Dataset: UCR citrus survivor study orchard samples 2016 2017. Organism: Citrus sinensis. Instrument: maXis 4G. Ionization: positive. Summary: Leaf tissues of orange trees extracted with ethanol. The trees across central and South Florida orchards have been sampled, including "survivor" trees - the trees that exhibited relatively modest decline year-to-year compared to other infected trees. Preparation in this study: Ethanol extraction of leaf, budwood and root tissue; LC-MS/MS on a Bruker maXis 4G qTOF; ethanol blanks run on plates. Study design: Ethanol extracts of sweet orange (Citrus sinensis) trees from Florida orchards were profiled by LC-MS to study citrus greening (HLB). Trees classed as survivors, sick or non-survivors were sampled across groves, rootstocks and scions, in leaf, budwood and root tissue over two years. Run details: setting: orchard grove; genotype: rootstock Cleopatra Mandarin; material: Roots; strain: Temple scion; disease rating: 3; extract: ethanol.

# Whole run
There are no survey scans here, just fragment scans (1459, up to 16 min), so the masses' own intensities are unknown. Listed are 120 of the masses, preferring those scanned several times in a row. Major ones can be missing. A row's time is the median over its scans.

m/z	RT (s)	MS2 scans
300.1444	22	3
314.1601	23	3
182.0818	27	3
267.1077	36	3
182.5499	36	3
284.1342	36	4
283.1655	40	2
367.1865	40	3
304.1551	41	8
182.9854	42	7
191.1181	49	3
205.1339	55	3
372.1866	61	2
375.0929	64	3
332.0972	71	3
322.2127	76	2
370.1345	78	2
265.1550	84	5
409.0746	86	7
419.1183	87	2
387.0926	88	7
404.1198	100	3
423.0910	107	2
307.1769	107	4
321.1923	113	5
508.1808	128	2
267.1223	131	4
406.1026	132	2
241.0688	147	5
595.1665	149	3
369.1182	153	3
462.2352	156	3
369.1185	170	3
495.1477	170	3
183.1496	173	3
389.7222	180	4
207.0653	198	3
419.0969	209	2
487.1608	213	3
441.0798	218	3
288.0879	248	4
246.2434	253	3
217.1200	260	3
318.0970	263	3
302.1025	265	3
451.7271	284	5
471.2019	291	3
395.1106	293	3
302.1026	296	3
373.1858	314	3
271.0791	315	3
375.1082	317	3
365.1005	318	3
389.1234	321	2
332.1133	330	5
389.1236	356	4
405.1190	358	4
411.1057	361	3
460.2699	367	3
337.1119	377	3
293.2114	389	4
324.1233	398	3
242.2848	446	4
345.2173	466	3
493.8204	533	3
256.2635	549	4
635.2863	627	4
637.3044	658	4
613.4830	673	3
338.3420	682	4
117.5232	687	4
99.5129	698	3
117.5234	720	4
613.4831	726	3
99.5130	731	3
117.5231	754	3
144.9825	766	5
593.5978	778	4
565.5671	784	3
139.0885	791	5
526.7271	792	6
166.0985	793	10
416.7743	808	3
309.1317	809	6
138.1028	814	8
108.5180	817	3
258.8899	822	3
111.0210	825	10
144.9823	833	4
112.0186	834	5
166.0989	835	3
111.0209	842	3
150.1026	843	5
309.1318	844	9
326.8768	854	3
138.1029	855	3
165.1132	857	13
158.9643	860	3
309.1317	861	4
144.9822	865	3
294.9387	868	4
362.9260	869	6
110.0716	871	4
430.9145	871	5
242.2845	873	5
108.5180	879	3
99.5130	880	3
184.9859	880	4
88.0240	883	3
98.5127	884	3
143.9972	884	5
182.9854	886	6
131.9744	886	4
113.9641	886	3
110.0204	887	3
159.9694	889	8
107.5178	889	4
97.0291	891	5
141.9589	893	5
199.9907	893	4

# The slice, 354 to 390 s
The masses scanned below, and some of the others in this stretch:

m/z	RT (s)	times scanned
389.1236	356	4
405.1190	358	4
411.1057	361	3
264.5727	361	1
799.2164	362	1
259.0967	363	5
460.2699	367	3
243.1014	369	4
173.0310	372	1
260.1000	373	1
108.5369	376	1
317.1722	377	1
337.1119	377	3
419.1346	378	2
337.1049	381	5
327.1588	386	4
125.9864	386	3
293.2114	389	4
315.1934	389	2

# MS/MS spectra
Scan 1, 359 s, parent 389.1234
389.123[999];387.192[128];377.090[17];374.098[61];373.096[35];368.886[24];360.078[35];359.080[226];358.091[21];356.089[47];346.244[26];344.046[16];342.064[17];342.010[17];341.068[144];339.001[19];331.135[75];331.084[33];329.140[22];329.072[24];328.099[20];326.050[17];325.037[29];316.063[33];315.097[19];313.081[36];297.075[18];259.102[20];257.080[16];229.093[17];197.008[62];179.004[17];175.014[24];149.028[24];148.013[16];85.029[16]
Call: Ion C20H21O8+, likely [M+H]+ of C20H20O8; structure open. Confidence 0.92.
Candidates for C20H20O8 [M+H]+, with the chance of each:
  5-Demethylnobiletin, COc1ccc(-c2cc(=O)c3c(O)c(OC)c(OC)c(OC)c3o2)cc1OC, p=0.10
  UNII-8YB4C23QVN, COc1ccc(-c2cc(=O)c3c(OC)c(OC)c(O)c(OC)c3o2)cc1OC, p=0.03
  not listed, p=0.87
Fragment ions:
  85.029 C4H5O2+
  197.008 C8H5O6+
  257.080 C15H13O4+
  297.075 C17H13O5+
  331.084 C17H15O7+
  341.068 C18H13O7+
  359.080 C18H15O8+
  389.123 C20H21O8+ (precursor)

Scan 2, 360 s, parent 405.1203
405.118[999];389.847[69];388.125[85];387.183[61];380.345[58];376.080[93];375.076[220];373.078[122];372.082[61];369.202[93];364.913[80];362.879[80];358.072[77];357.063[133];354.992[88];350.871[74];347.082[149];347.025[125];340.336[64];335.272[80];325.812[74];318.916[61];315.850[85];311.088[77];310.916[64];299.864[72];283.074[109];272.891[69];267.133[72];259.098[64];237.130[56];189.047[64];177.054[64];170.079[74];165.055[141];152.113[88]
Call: Ion formula C20H21O9+; adduct and structure open. This scan alone may not settle the call.

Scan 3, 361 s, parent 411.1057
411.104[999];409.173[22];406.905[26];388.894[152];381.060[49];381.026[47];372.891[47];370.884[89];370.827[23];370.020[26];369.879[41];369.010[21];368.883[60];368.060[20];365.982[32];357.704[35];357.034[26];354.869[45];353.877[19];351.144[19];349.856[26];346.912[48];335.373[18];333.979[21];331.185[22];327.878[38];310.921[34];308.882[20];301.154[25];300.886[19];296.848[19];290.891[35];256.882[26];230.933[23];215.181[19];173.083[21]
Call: Elutes with scan 1, and the two masses fit one molecule, C20H20O8, as [M+H]+ there and [M+Na]+ here. So this ion is probably C20H20NaO8+.

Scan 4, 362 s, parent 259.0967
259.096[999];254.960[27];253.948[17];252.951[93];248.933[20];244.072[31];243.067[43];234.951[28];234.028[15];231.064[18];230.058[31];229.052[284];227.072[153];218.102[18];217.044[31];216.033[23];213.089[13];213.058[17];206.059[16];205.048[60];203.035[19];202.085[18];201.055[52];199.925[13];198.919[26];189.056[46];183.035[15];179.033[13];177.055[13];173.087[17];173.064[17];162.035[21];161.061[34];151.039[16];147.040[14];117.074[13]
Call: Ion formula C15H15O4+; adduct and structure open. This scan alone may not settle the call.

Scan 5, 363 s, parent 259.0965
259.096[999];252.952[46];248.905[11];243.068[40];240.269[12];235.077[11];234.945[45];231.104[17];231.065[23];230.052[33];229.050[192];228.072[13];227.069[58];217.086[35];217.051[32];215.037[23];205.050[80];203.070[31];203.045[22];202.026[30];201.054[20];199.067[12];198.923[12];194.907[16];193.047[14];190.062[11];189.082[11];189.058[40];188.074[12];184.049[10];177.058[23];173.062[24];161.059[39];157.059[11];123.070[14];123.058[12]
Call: Ion formula C15H15O4+; adduct and structure open. Confidence 0.99.
Candidates for C15H14O4 [M+H]+, with the chance of each:
  4-methoxy-8,8-dimethylpyrano[2,3-f]chromen-2-one, COc1cc(=O)oc2c3c(ccc12)OC(C)(C)C=C3, p=0.09
  5-Methoxyseselin, COc1cc2c(c3oc(=O)ccc13)C=CC(C)(C)O2, p=0.07
  not listed, p=0.84
Fragment ions:
  161.059 C10H9O2+
  173.062 C11H9O2+
  201.054 C12H9O3+
  203.070 C12H11O3+
  205.050 C11H9O4+
  217.051 C12H9O4+
  217.086 C13H13O3+
  227.069 C14H11O3+
  229.050 C13H9O4+
  231.065 C13H11O4+
  231.104 C14H15O3+
  259.096 C15H15O4+ (precursor)

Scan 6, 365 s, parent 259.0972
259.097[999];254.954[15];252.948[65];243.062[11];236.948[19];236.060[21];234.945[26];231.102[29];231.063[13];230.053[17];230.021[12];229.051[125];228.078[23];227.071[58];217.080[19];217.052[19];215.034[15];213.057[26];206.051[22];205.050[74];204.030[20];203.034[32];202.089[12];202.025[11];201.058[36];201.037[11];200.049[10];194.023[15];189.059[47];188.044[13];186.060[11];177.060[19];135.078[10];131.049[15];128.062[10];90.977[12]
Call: Ion formula C15H15O4+; adduct and structure open. Confidence 0.97.
Fragment ions:
  131.049 C9H7O+
  203.034 C11H7O4+
  205.050 C11H9O4+
  213.057 C13H9O3+
  215.034 C12H7O4+
  217.052 C12H9O4+
  227.071 C14H11O3+
  229.051 C13H9O4+
  231.102 C14H15O3+
  259.097 C15H15O4+ (precursor)

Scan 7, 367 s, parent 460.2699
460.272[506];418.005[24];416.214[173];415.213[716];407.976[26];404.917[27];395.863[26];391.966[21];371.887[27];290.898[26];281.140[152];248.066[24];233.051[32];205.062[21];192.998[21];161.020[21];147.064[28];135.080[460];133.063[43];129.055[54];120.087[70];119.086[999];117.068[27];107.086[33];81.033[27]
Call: Best ion formula, uncertain: C26H38NO6+. Confidence 0.59.
Fragment ions:
  119.086 C9H11+
  129.055 C6H9O3+
  135.080 C9H11O+
  281.140 C15H21O5+
  415.213 C24H31O6+
  460.272 C26H38NO6+ (precursor)

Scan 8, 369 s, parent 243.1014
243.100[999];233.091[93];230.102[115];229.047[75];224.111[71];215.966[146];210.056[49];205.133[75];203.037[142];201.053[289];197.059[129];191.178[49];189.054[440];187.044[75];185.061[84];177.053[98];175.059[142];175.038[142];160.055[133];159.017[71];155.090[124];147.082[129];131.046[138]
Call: Best ion formula, uncertain: C15H15O3+.

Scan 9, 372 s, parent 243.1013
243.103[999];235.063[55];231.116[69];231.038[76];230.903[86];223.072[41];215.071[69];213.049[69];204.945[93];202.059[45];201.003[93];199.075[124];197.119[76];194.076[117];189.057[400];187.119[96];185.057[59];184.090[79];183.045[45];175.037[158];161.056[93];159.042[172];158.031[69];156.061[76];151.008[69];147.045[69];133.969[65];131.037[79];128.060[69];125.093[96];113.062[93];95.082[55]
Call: Ion formula C15H15O3+; adduct and structure open.

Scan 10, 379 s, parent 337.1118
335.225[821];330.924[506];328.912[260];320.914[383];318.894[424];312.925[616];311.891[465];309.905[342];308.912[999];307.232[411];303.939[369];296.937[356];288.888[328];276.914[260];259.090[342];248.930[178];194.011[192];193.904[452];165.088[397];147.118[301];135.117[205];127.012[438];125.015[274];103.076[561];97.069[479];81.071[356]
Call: Small ions: 147.118 C11H15+, 135.117 C10H15+, 81.071 C6H9+. No formula scored well. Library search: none.

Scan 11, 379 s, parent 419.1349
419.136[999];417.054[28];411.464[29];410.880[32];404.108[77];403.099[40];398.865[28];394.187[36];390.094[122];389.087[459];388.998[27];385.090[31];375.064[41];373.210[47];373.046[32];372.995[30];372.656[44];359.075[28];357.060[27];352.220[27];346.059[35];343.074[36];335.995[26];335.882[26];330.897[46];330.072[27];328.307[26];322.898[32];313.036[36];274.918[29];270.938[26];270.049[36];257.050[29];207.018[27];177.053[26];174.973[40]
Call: Ion C21H23O9+, likely [M+H]+ of C21H22O9; structure open. Confidence 0.79.
Fragment ions:
  357.060 C18H13O8+
  359.075 C18H15O8+
  385.090 C20H17O8+
  389.087 C19H17O9+
  419.136 C21H23O9+ (precursor)

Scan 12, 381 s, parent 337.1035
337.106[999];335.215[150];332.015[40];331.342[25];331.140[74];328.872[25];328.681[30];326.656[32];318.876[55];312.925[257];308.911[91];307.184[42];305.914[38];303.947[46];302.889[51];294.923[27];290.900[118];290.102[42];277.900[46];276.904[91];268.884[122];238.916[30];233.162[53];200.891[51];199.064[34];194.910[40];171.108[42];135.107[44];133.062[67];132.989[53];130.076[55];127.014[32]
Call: Ion formula C18H18NaO5+; adduct and structure open. Another ion of the same compound would help confirm this.

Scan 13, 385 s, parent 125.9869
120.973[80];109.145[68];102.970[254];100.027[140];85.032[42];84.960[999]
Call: Reads as inorganic or metal-containing ion. Confidence 0.80.

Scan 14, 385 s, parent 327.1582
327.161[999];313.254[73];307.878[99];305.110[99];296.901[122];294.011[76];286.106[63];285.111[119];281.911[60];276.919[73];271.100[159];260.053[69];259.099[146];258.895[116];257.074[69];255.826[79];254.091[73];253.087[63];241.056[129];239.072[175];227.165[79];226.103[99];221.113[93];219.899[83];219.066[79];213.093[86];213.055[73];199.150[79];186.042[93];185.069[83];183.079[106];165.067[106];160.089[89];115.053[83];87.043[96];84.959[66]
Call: Ion C20H23O4+, likely [M+H]+ of C20H22O4; structure open.

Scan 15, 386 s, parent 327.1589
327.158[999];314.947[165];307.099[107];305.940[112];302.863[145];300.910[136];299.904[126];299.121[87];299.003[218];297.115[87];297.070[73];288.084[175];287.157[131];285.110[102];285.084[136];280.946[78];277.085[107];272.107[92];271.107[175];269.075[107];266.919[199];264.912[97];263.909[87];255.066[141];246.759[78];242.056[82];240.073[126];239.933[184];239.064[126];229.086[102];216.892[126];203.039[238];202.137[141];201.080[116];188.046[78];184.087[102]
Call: Best ion formula, uncertain: C20H23O4+. Some main peaks are unassigned, so the spectrum may be mixed.

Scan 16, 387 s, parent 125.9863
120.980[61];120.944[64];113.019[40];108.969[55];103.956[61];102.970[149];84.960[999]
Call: Likely calcium adduct ion: CaC3H4NO2+. Confidence 0.65.

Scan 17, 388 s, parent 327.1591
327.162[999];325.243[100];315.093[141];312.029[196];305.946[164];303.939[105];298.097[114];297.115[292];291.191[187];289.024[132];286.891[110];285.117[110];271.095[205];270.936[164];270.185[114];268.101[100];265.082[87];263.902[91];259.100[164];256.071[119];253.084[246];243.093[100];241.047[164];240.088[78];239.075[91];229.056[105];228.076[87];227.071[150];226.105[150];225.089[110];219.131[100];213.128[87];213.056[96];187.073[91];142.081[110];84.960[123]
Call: Ion C20H23O4+, likely [M+H]+ of C20H22O4; structure open. Some main peaks are unassigned, so the spectrum may be mixed.

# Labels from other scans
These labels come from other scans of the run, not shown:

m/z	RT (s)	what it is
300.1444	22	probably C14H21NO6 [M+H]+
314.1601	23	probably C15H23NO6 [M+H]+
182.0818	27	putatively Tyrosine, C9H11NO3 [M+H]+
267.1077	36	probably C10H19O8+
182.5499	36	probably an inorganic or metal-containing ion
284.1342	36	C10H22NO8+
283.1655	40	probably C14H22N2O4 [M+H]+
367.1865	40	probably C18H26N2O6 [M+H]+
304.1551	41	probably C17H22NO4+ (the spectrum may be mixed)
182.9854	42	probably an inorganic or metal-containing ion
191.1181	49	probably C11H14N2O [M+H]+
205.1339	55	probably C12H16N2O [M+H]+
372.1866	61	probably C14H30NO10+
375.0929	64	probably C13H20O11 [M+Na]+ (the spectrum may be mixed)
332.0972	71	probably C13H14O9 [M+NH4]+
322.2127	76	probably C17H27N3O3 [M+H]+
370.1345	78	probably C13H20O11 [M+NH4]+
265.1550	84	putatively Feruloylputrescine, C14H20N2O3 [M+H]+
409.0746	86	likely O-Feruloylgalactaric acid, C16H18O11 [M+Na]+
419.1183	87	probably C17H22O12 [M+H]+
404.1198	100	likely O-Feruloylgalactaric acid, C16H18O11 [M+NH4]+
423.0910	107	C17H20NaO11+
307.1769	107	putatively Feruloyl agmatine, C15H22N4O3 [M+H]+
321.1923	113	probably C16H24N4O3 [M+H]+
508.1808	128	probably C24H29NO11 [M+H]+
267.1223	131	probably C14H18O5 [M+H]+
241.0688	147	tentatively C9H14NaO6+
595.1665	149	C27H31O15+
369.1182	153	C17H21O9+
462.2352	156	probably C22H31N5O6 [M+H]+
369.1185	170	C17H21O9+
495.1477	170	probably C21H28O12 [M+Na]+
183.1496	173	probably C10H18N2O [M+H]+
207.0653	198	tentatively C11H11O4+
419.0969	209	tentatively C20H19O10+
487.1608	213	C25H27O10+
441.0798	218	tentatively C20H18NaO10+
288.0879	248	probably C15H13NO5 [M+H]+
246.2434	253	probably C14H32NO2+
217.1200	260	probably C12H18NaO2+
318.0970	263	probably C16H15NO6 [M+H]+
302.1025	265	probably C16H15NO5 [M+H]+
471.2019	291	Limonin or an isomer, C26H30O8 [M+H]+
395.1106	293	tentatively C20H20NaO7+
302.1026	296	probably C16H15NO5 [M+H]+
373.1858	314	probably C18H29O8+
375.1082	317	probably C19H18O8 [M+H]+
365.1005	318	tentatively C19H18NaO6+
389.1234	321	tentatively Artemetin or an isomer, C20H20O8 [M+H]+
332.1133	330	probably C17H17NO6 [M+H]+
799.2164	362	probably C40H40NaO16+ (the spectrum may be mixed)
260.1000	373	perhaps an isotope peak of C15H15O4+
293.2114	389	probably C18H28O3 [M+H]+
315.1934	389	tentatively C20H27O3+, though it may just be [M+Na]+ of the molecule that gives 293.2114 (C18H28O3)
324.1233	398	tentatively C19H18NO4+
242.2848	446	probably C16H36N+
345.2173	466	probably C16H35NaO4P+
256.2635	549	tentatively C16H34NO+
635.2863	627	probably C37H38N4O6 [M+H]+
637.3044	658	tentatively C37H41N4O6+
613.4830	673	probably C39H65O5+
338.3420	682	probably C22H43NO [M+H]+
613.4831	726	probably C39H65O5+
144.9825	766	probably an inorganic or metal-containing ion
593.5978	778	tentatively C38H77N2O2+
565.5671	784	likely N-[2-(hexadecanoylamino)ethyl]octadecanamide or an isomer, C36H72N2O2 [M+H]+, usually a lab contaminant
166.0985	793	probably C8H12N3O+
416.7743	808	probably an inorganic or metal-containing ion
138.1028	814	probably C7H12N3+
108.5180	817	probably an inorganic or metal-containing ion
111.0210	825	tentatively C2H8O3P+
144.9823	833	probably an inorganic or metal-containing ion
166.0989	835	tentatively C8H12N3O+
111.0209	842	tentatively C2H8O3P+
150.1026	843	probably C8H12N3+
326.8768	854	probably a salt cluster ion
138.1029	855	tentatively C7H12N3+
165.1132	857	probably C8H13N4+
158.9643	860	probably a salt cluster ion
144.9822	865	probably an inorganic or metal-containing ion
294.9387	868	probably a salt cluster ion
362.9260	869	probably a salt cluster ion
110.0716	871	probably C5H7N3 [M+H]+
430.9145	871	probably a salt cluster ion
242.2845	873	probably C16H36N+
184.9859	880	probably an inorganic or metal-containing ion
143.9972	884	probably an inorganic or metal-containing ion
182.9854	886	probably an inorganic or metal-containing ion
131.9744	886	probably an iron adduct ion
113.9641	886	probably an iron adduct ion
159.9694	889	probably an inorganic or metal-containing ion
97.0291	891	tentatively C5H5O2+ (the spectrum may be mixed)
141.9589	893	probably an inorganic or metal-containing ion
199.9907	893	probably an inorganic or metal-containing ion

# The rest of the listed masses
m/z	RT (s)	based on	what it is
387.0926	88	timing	probably [M+H]+ of the molecule that gives 409.0746 (likely O-Feruloylgalactaric acid)
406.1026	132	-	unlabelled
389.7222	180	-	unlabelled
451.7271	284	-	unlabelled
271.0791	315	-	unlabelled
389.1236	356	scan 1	probably C20H20O8 [M+H]+
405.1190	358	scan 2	probably C20H21O9+
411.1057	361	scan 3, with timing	probably [M+Na]+ of the molecule that gives 389.1236 (C20H20O8)
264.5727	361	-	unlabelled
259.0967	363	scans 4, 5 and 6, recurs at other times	probably C15H15O4+ (perhaps background, or a peak's tail)
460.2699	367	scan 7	tentatively C26H38NO6+
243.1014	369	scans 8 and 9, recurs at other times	tentatively C15H15O3+ (perhaps background, or a peak's tail)
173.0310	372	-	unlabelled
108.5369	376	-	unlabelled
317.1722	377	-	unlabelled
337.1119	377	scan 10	unlabelled
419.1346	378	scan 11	probably C21H22O9 [M+H]+
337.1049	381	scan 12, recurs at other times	probably C18H18NaO5+ (perhaps background, or a peak's tail)
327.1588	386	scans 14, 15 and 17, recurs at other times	probably C20H22O4 [M+H]+ (perhaps background, or a peak's tail)
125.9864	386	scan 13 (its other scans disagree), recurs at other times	probably an inorganic or metal-containing ion (perhaps background, or a peak's tail)
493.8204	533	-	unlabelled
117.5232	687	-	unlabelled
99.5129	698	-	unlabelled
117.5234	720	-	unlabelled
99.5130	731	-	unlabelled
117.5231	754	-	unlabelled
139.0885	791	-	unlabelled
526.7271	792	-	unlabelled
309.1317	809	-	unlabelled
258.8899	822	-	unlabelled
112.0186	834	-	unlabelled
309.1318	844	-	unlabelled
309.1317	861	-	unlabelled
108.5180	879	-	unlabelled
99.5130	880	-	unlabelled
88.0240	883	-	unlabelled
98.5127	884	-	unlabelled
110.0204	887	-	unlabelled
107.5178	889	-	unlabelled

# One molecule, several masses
- At 86 s, 2 masses probably come from one molecule, likely O-Feruloylgalactaric acid (C16H18O11): 409.0746 [M+Na]+ and 387.0926 [M+H]+.
- At 356 s, 2 masses probably come from one molecule, C20H20O8: 389.1236 [M+H]+ and 411.1057 [M+Na]+.